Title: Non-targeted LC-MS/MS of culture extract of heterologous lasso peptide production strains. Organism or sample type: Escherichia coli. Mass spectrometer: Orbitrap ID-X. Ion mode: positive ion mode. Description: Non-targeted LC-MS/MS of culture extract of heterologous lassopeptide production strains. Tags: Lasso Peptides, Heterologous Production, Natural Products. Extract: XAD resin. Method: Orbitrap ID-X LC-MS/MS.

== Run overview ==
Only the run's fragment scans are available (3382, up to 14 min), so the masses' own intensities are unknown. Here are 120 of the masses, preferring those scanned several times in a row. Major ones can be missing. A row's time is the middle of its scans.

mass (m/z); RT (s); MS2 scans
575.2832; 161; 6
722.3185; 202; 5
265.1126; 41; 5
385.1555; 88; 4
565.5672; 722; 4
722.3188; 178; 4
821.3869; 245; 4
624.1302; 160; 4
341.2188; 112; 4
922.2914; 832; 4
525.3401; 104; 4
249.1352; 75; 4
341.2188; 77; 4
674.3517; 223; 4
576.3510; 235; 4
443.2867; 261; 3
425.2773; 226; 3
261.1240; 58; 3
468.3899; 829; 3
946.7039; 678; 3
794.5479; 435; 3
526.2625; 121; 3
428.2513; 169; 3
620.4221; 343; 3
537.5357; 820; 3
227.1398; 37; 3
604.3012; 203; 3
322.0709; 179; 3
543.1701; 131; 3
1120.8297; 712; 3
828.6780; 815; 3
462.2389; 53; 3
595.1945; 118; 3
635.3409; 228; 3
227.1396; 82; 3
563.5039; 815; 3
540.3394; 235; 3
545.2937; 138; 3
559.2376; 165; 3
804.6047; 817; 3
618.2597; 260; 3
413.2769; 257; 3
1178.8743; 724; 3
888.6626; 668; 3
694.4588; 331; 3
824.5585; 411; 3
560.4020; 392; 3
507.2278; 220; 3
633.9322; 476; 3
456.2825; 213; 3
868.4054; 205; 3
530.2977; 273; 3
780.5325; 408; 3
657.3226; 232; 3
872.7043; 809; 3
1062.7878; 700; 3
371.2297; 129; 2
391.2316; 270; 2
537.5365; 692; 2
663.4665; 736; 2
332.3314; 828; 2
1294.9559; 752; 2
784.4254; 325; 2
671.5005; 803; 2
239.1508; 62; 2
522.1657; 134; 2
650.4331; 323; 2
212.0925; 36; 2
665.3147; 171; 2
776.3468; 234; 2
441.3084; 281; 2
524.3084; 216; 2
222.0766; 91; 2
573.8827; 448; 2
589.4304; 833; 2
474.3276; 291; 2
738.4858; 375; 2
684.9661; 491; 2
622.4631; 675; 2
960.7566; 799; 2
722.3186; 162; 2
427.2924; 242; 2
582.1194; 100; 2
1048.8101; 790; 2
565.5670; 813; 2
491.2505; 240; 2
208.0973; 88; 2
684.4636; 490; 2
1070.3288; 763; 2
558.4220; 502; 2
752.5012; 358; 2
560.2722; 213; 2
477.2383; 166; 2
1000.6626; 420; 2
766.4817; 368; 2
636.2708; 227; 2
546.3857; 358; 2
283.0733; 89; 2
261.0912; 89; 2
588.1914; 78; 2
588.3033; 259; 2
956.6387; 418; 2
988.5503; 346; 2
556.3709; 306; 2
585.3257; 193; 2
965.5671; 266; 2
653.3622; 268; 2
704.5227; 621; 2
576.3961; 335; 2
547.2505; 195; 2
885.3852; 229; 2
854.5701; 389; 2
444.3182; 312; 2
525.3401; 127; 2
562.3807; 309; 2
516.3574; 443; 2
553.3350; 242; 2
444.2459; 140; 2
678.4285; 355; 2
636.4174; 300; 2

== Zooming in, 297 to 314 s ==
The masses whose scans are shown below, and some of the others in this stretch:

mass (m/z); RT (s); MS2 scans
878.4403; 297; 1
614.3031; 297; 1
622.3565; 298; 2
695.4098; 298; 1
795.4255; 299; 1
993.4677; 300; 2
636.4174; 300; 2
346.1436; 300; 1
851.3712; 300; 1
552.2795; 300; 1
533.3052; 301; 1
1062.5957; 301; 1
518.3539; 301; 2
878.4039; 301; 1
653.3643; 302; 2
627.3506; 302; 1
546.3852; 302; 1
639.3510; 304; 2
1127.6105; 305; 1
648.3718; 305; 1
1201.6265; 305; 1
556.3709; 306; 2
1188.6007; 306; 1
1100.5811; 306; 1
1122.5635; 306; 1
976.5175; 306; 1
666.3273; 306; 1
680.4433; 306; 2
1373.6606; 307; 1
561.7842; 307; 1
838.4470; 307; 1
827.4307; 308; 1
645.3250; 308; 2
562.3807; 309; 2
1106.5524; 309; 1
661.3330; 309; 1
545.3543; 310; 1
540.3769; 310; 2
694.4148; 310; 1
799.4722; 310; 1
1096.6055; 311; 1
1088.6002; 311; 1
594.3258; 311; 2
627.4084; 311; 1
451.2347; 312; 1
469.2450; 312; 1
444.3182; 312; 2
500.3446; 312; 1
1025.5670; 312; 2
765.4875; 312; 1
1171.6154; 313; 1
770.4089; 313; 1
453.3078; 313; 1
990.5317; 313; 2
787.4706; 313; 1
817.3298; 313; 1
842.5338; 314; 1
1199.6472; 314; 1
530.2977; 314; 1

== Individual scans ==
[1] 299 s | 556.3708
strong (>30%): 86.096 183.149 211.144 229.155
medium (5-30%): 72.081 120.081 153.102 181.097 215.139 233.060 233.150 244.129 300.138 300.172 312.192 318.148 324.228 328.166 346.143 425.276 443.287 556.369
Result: Ion C27H50N5O7+, likely [M+H]+ of C27H49N5O7; structure open. Likely class: Polypeptides.
Fragment ions:
  72.081 C4H10N+
  86.096 C5H12N+
  120.081 C8H10N+
  153.102 C8H13N2O+
  181.097 C9H13N2O2+
  183.149 C10H19N2O+
  211.144 C11H19N2O2+
  215.139 C10H19N2O3+
  229.155 C11H21N2O3+
  233.060 C16H9O2+
  233.150 C10H21N2O4+
  244.129 C10H18N3O4+
  300.138 C21H18NO+
  312.192 C15H26N3O4+
  324.228 C17H30N3O3+
  425.276 C21H37N4O5+
  443.287 C21H39N4O6+
  556.369 C27H50N5O7+ precursor

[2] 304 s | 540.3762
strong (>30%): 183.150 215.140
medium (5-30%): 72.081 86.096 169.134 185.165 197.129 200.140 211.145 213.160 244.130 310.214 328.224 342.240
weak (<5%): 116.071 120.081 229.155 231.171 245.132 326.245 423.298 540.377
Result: Ion C27H50N5O6+, likely [M+H]+ of C27H49N5O6; structure open.
Fragment ions:
  72.081 C4H10N+
  86.096 C5H12N+
  169.134 C9H17N2O+
  183.150 C10H19N2O+
  185.165 C10H21N2O+
  197.129 C10H17N2O2+
  200.140 C9H18N3O2+
  211.145 C11H19N2O2+
  213.160 C11H21N2O2+
  215.140 C10H19N2O3+
  229.155 C11H21N2O3+
  244.130 C10H18N3O4+
  310.214 C16H28N3O3+
  328.224 C16H30N3O4+
  342.240 C17H32N3O4+
  540.377 C27H50N5O6+ precursor

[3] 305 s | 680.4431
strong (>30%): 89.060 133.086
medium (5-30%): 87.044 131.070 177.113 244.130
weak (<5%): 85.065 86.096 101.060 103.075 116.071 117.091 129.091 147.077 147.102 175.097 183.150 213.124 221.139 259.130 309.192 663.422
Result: Tentatively OCCOCCOCCOCCOCCOCCOCCCCOCCOCCOCCOCCOCCOCCOCCO or a related isomer (C30H62O15, [M+NH4]+). Likely class: Organooxygen compounds.
Fragment ions:
  87.044 C4H7O2+
  89.060 C4H9O2+
  131.070 C6H11O3+
  147.102 C7H15O3+
  175.097 C8H15O4+
  177.113 C8H17O4+

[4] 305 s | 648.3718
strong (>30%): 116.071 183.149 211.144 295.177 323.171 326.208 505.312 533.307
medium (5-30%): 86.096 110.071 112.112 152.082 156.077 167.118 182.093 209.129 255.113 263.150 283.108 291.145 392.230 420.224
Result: Ion C31H50N7O8+, likely [M+H]+ of C31H49N7O8; structure open.
Fragment ions:
  86.096 C5H12N+
  110.071 C5H8N3+
  112.112 C7H14N+
  116.071 C5H10NO2+
  152.082 C7H10N3O+
  156.077 C6H10N3O2+
  167.118 C9H15N2O+
  182.093 C8H12N3O2+
  183.149 C10H19N2O+
  209.129 C11H17N2O2+
  211.144 C11H19N2O2+
  255.113 C15H15N2O2+
  283.108 C16H15N2O3+
  295.177 C14H23N4O3+
  420.224 C20H30N5O5+
  505.312 C25H41N6O5+
  533.307 C26H41N6O6+

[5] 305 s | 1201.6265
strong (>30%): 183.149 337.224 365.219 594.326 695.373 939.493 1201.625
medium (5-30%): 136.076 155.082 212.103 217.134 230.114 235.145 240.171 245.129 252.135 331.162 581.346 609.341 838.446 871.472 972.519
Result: Tentatively CCC(C)C(NC(=O)C1CCCN1C(=O)CNC(=O)C1CCCN1C(=O)C(Cc1ccccc1)NC(=O)C1CCCN1C(=O)C(N)Cc1ccc(O)cc1)C(=O)N1CCCC1C(=O)NC(CC(N)=O)C(=O)NC(CO)C(=O)NC(CC(C)C)C(=O)O or a related isomer (C59H84N12O15, [M+H]+).
Fragment ions:
  136.076 C8H10NO+
  155.082 C7H11N2O2+
  183.149 C10H19N2O+
  212.103 C9H14N3O3+
  217.134 C13H17N2O+
  235.145 C13H19N2O2+
  240.171 C12H22N3O2+
  245.129 C14H17N2O2+
  252.135 C12H18N3O3+
  337.224 C17H29N4O3+
  1201.625 C59H85N12O15+ precursor

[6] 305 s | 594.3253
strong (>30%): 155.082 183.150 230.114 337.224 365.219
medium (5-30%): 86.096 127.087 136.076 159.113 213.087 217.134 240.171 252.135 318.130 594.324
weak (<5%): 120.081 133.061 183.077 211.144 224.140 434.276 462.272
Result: Tentatively CCC(C)C(NC(=O)C1CCCN1C(=O)CNC(=O)C1CCCN1)C(=O)N1CCCC1C(=O)NC(CC(N)=O)C(=O)O or a related isomer (C27H43N7O8, [M+H]+).
Chance of each structure for C27H43N7O8 [M+H]+:
  CCC(C)C(NC(=O)C1CCCN1C(=O)CNC(=O)C1CCCN1)C(=O)N1CCCC1C(=O)NC(CC(N)=O)C(=O)O (40%)
  CC(C)CC(NC(=O)C1CCCN1C(=O)CNC(=O)C1CCCN1)C(=O)N1CCCC1C(=O)NC(CC(N)=O)C(=O)O (in silico) (4%)
  not listed (56%)
Fragment ions:
  86.096 C5H12N+
  127.087 C6H11N2O+
  133.061 C4H9N2O3+
  136.076 C8H10NO+
  155.082 C7H11N2O2+
  159.113 C7H15N2O2+
  183.077 C8H11N2O3+
  183.150 C10H19N2O+
  211.144 C11H19N2O2+
  217.134 C13H17N2O+
  240.171 C12H22N3O2+
  252.135 C12H18N3O3+
  337.224 C17H29N4O3+
  594.324 C27H44N7O8+ precursor

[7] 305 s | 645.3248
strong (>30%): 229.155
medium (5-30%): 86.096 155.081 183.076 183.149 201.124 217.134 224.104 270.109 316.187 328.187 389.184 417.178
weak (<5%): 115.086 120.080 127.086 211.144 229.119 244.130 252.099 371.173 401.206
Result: Fragments with one fitting formula: 155.081 C7H11N2O2+, 86.096 C5H12N+. Formula: undetermined. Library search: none.

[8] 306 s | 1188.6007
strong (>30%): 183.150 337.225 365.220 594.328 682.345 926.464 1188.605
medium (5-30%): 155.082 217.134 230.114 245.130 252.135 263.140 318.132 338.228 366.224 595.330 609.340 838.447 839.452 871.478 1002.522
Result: Fragments with one fitting formula: 155.082 C7H11N2O2+. Formula: undetermined. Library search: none.

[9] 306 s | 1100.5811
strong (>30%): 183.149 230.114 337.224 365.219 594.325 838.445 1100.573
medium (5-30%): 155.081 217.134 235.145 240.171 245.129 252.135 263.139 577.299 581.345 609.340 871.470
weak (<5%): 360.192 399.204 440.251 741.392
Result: Composition C55H78N11O13+; not identified further. Likely class: Carboxylic acids and derivatives.
Fragment ions:
  155.081 C7H11N2O2+
  183.149 C10H19N2O+
  217.134 C13H17N2O+
  235.145 C13H19N2O2+
  240.171 C12H22N3O2+
  245.129 C14H17N2O2+
  252.135 C12H18N3O3+
  263.139 C14H19N2O3+
  337.224 C17H29N4O3+
  1100.573 C55H78N11O13+ precursor

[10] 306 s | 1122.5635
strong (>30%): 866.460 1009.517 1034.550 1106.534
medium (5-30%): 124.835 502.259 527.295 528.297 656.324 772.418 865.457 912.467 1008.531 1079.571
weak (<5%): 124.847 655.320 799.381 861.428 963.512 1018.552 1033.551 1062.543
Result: Composition C55H77N11NaO13+; not identified further. This ion alone may not settle the call.

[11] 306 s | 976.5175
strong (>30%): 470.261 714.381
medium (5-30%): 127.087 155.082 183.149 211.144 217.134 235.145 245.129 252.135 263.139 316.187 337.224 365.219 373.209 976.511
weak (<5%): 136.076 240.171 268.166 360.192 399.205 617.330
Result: Ion C49H70N9O12+, likely [M+H]+ of C49H69N9O12; structure open.
Fragment ions:
  127.087 C6H11N2O+
  136.076 C8H10NO+
  155.082 C7H11N2O2+
  183.149 C10H19N2O+
  211.144 C11H19N2O2+
  217.134 C13H17N2O+
  235.145 C13H19N2O2+
  240.171 C12H22N3O2+
  245.129 C14H17N2O2+
  252.135 C12H18N3O3+
  263.139 C14H19N2O3+
  268.166 C13H22N3O3+
  337.224 C17H29N4O3+
  976.511 C49H70N9O12+ precursor

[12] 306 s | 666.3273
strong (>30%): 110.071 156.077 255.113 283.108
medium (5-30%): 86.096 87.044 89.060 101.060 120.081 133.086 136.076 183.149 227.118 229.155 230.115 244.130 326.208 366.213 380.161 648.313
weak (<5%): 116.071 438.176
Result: Best formula C36H42F3N5O4 as [M+H]+; not identified further.
Fragment ions:
  86.096 C5H12N+
  87.044 C4H7O2+
  101.060 C5H9O2+
  110.071 C5H8N3+
  120.081 C8H10N+
  136.076 C8H10NO+
  183.149 C10H19N2O+
  229.155 C11H21N2O3+
  366.213 C17H28N5O4+
  648.313 C36H41F3N5O3+ (H2O lost)

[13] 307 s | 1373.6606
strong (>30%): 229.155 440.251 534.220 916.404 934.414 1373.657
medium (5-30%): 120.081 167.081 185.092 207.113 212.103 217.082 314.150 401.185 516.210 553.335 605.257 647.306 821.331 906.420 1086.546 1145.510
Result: Fragments with one fitting formula: 167.081 C8H11N2O2+, 120.081 C8H10N+. Formula: undetermined. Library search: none.

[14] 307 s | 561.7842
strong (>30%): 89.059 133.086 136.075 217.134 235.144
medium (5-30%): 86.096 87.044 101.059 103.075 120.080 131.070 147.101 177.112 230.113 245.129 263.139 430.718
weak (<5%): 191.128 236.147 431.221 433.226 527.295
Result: Fragments with one fitting formula: 120.080 C8H10N+, 89.059 C4H9O2+, 87.044 C4H7O2+, 86.096 C5H12N+. Formula: undetermined. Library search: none.

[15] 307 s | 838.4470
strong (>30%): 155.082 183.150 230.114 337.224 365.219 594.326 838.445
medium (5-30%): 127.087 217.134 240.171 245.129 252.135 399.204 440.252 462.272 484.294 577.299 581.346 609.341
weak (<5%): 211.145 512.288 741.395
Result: Tentatively CCC(C)C(NC(=O)C1CCCN1C(=O)CNC(=O)C1CCCN1C(=O)C(Cc1ccccc1)NC(=O)C1CCCN1)C(=O)N1CCCC1C(=O)NC(CC(N)=O)C(=O)O or a related isomer (C41H59N9O10, [M+H]+). Likely class: Peptidomimetics.
Fragment ions:
  127.087 C6H11N2O+
  155.082 C7H11N2O2+
  183.150 C10H19N2O+
  211.145 C11H19N2O2+
  217.134 C13H17N2O+
  240.171 C12H22N3O2+
  245.129 C14H17N2O2+
  252.135 C12H18N3O3+
  337.224 C17H29N4O3+
  741.395 C36H53N8O9+ (C5H7NO lost)
  838.445 C41H60N9O10+ precursor

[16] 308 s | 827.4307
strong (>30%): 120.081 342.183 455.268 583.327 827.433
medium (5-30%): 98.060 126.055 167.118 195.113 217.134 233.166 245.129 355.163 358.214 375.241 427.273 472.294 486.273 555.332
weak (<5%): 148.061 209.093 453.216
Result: Ion C40H59N8O11+, likely [M+H]+ of C40H58N8O11; structure open.
Fragment ions:
  98.060 C5H8NO+
  120.081 C8H10N+
  126.055 C6H8NO2+
  148.061 C5H10NO4+
  167.118 C9H15N2O+
  195.113 C10H15N2O2+
  209.093 C10H13N2O3+
  217.134 C13H17N2O+
  233.166 C14H21N2O+
  245.129 C14H17N2O2+
  355.163 C16H19N8O2+
  827.433 C40H59N8O11+ precursor

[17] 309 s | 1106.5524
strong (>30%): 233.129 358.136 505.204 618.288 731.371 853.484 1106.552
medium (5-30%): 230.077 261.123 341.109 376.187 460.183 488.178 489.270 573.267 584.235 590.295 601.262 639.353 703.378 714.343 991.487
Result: Ion C53H76N11O15+, likely [M+H]+ of C53H75N11O15; structure open.
Fragment ions:
  230.077 C8H12N3O5+
  233.129 C13H17N2O2+
  261.123 C14H17N2O3+
  1106.552 C53H76N11O15+ precursor

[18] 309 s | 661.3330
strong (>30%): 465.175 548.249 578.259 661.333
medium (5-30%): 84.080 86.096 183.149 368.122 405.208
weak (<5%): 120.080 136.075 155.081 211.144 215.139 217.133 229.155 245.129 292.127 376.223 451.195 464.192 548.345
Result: Best ion formula, uncertain: C33H46N6NaO7+.
Fragment ions:
  84.080 C5H10N+
  86.096 C5H12N+
  183.149 C10H19N2O+
  211.144 C11H19N2O2+
  215.139 C10H19N2O3+
  217.133 C13H17N2O+
  229.155 C11H21N2O3+
  368.122 C17H19N3NaO5+
  465.175 C22H26N4NaO6+
  661.333 C33H46N6NaO7+ precursor

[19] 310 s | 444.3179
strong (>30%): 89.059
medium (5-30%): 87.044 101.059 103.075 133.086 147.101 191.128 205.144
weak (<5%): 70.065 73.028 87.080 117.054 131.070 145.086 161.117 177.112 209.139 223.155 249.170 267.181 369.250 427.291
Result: Ion C20H46NO9+, likely [M+NH4]+ of C20H42O9; structure open. Likely class: Organooxygen compounds.
Fragment ions:
  87.044 C4H7O2+
  89.059 C4H9O2+
  101.059 C5H9O2+
  103.075 C5H11O2+
  147.101 C7H15O3+
  191.128 C9H19O4+
  205.144 C10H21O4+

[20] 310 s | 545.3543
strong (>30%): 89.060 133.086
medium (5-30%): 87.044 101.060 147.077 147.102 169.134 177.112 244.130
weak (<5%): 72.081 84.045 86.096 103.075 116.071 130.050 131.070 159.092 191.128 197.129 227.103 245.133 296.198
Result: Composition C25H53O12+; not identified further. Likely class: Organooxygen compounds.
Fragment ions:
  87.044 C4H7O2+
  89.060 C4H9O2+
  101.060 C5H9O2+
  103.075 C5H11O2+
  147.102 C7H15O3+
  177.112 C8H17O4+

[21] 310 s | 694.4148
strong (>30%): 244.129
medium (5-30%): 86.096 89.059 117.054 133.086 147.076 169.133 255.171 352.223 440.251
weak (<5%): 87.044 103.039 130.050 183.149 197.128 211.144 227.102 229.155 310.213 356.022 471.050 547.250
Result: Ion C33H56N7O9+, likely [M+H]+ of C33H55N7O9; structure open.
Fragment ions:
  86.096 C5H12N+
  117.054 C5H9O3+
  147.076 C5H11N2O3+
  169.133 C9H17N2O+
  183.149 C10H19N2O+
  197.128 C10H17N2O2+
  227.102 C10H15N2O4+
  244.129 C10H18N3O4+
  255.171 C13H23N2O3+
  440.251 C20H34N5O6+

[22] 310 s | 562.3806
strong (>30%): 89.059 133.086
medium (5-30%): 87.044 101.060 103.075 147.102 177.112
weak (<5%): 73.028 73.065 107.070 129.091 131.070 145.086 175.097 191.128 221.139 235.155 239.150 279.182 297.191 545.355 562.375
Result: Ion C25H56NO12+, likely [M+NH4]+ of C25H52O12; structure open.
Chance of each structure for C25H52O12 [M+NH4]+:
  CC(C)OCCOCCOCCOCCOCCOCCOCCOCCOCCOCCOCCO (6%)
  CCOCCOCCOCCOCCOCCOCCOCCOCCOCCOCCOCCOC (5%)
  CC(COCCOCCOCCOCCOCCO)OCC(C)OCC(C)OCCOCCOCCO (in silico) (4%)
  not listed (85%)
Fragment ions:
  87.044 C4H7O2+
  89.059 C4H9O2+
  101.060 C5H9O2+
  103.075 C5H11O2+
  147.102 C7H15O3+
  177.112 C8H17O4+
  191.128 C9H19O4+
  562.375 C25H56NO12+ precursor

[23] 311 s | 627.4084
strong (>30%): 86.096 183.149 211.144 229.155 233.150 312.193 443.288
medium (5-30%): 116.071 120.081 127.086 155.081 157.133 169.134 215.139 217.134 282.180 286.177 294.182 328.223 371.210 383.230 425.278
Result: Ion C30H55N6O8+, likely [M+H]+ of C30H54N6O8; structure open.
Fragment ions:
  86.096 C5H12N+
  116.071 C5H10NO2+
  120.081 C8H10N+
  127.086 C6H11N2O+
  155.081 C7H11N2O2+
  157.133 C8H17N2O+
  169.134 C9H17N2O+
  183.149 C10H19N2O+
  211.144 C11H19N2O2+
  215.139 C10H19N2O3+
  217.134 C13H17N2O+
  229.155 C11H21N2O3+
  233.150 C10H21N2O4+
  294.182 C15H24N3O3+
  312.193 C15H26N3O4+
  328.223 C16H30N3O4+
  425.278 C23H39NO6+•

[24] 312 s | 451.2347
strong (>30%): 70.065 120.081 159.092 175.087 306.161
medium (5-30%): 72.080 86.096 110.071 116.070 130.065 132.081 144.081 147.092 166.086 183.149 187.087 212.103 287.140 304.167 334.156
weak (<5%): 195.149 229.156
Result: Tentatively CC(C)C(NC(=O)C(Cc1c[nH]c2ccccc12)NC(=O)C(N)Cc1ccccc1)C(=O)O or a related isomer (C25H30N4O4, [M+H]+).
Fragment ions:
  70.065 C4H8N+
  72.080 C4H10N+
  86.096 C5H12N+
  110.071 C5H8N3+
  116.070 C5H10NO2+
  120.081 C8H10N+
  130.065 C9H8N+
  132.081 C9H10N+
  144.081 C10H10N+
  147.092 C9H11N2+
  159.092 C10H11N2+
  166.086 C9H12NO2+
  175.087 C10H11N2O+
  183.149 C10H19N2O+
  187.087 C11H11N2O+
  195.149 C11H19N2O+
  212.103 C9H14N3O3+
  287.140 C16H19N2O3+
  304.167 C16H22N3O3+

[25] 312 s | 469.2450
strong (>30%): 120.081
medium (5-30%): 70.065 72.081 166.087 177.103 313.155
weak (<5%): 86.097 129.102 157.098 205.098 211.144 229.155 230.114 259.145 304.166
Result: Ion C25H33N4O5+, likely [M+H]+ of C25H32N4O5; structure open. Likely class: Polypeptides.
Chance of each structure for C25H32N4O5 [M+H]+:
  CC(C)C(N)C(=O)NCC(=O)NC(Cc1ccccc1)C(=O)NC(Cc1ccccc1)C(=O)O (45%)
  CCCC(N)C(=O)NCC(=O)NC(Cc1ccccc1)C(=O)NC(Cc1ccccc1)C(=O)O (9%)
  not listed (46%)
Fragment ions:
  70.065 C4H8N+
  72.081 C4H10N+
  120.081 C8H10N+
  166.087 C9H12NO2+
  177.103 C10H13N2O+
  313.155 C18H21N2O3+

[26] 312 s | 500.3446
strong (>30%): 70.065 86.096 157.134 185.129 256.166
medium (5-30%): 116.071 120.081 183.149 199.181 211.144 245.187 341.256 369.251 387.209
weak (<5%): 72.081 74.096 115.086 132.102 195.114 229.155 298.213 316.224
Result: Ion C24H46N5O6+, likely [M+H]+ of C24H45N5O6; structure open.
Fragment ions:
  70.065 C4H8N+
  72.081 C4H10N+
  86.096 C5H12N+
  115.086 C5H11N2O+
  116.071 C5H10NO2+
  120.081 C8H10N+
  157.134 C8H17N2O+
  183.149 C10H19N2O+
  185.129 C9H17N2O2+
  199.181 C11H23N2O+
  211.144 C11H19N2O2+
  245.187 C12H25N2O3+
  256.166 C12H22N3O3+

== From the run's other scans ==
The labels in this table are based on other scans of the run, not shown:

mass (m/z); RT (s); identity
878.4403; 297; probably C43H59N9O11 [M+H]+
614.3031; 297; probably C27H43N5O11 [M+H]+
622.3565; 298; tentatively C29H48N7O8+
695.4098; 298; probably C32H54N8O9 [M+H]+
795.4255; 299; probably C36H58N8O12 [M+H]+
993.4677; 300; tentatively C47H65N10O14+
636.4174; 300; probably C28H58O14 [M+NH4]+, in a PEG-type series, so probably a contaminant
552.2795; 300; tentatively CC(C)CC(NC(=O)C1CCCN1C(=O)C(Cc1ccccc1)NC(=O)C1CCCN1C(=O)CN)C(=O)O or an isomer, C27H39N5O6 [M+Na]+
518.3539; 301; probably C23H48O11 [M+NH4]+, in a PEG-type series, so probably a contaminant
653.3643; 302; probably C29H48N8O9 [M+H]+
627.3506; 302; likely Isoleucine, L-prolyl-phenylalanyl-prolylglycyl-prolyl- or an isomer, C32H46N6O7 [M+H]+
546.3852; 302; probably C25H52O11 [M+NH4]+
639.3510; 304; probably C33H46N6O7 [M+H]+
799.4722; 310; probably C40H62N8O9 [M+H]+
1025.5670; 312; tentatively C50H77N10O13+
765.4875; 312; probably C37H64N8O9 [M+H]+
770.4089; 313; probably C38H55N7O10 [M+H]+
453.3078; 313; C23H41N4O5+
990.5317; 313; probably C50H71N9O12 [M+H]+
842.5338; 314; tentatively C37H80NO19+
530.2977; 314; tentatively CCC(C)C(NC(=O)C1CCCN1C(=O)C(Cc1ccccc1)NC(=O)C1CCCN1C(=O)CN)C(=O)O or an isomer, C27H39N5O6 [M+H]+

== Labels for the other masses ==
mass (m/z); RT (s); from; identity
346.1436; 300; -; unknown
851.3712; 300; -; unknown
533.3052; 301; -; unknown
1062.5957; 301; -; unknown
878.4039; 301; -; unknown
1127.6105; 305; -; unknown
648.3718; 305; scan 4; probably C31H49N7O8 [M+H]+
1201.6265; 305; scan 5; tentatively CCC(C)C(NC(=O)C1CCCN1C(=O)CNC(=O)C1CCCN1C(=O)C(Cc1ccccc1)NC(=O)C1CCCN1C(=O)C(N)Cc1ccc(O)cc1)C(=O)N1CCCC1C(=O)NC(CC(N)=O)C(=O)NC(CO)C(=O)NC(CC(C)C)C(=O)O or an isomer, C59H84N12O15 [M+H]+
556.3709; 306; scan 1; probably C27H49N5O7 [M+H]+
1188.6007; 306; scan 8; unknown
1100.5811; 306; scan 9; C55H78N11O13+
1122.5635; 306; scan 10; probably C55H77N11NaO13+
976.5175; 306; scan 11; probably C49H69N9O12 [M+H]+
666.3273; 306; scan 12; probably C36H42F3N5O4 [M+H]+
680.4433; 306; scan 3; tentatively OCCOCCOCCOCCOCCOCCOCCCCOCCOCCOCCOCCOCCOCCOCCO or an isomer, C30H62O15 [M+NH4]+, usually a lab contaminant
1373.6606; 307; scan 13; unknown
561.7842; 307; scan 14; unknown
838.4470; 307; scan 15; tentatively CCC(C)C(NC(=O)C1CCCN1C(=O)CNC(=O)C1CCCN1C(=O)C(Cc1ccccc1)NC(=O)C1CCCN1)C(=O)N1CCCC1C(=O)NC(CC(N)=O)C(=O)O or an isomer, C41H59N9O10 [M+H]+
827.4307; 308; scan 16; probably C40H58N8O11 [M+H]+
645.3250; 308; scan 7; unknown
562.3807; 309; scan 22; probably C25H52O12 [M+NH4]+, in a PEG-type series, so probably a contaminant
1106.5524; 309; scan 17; probably C53H75N11O15 [M+H]+
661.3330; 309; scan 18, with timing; probably [M+Na]+ of the molecule that gives 639.3510 (C33H46N6O7)
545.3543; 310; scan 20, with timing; probably [M+H]+ of the molecule that gives 562.3807 (C25H52O12), in a PEG-type series, so probably a contaminant
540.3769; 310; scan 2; probably C27H49N5O6 [M+H]+
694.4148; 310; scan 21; probably C33H55N7O9 [M+H]+
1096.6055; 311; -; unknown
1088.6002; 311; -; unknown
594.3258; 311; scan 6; tentatively CCC(C)C(NC(=O)C1CCCN1C(=O)CNC(=O)C1CCCN1)C(=O)N1CCCC1C(=O)NC(CC(N)=O)C(=O)O or an isomer, C27H43N7O8 [M+H]+
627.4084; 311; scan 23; probably C30H54N6O8 [M+H]+
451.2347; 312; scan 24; tentatively CC(C)C(NC(=O)C(Cc1c[nH]c2ccccc12)NC(=O)C(N)Cc1ccccc1)C(=O)O or an isomer, C25H30N4O4 [M+H]+
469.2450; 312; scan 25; probably C25H32N4O5 [M+H]+
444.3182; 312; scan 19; probably C20H42O9 [M+NH4]+, in a PEG-type series, so probably a contaminant
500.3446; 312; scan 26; probably C24H45N5O6 [M+H]+
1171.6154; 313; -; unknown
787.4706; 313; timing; probably [M+Na]+ of the molecule that gives 765.4875 (C37H64N8O9)
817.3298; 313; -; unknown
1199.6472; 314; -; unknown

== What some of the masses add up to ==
- At 304 s, 2 masses probably come from one molecule, C33H46N6O7: 639.3510 [M+H]+ and 661.3330 [M+Na]+.
- At 309 s, 2 masses probably come from one molecule, C25H52O12, in a PEG-type series, so probably a contaminant: 562.3807 [M+NH4]+ and 545.3543 [M+H]+.
- At 312 s, 2 masses probably come from one molecule, C37H64N8O9: 765.4875 [M+H]+ and 787.4706 [M+Na]+.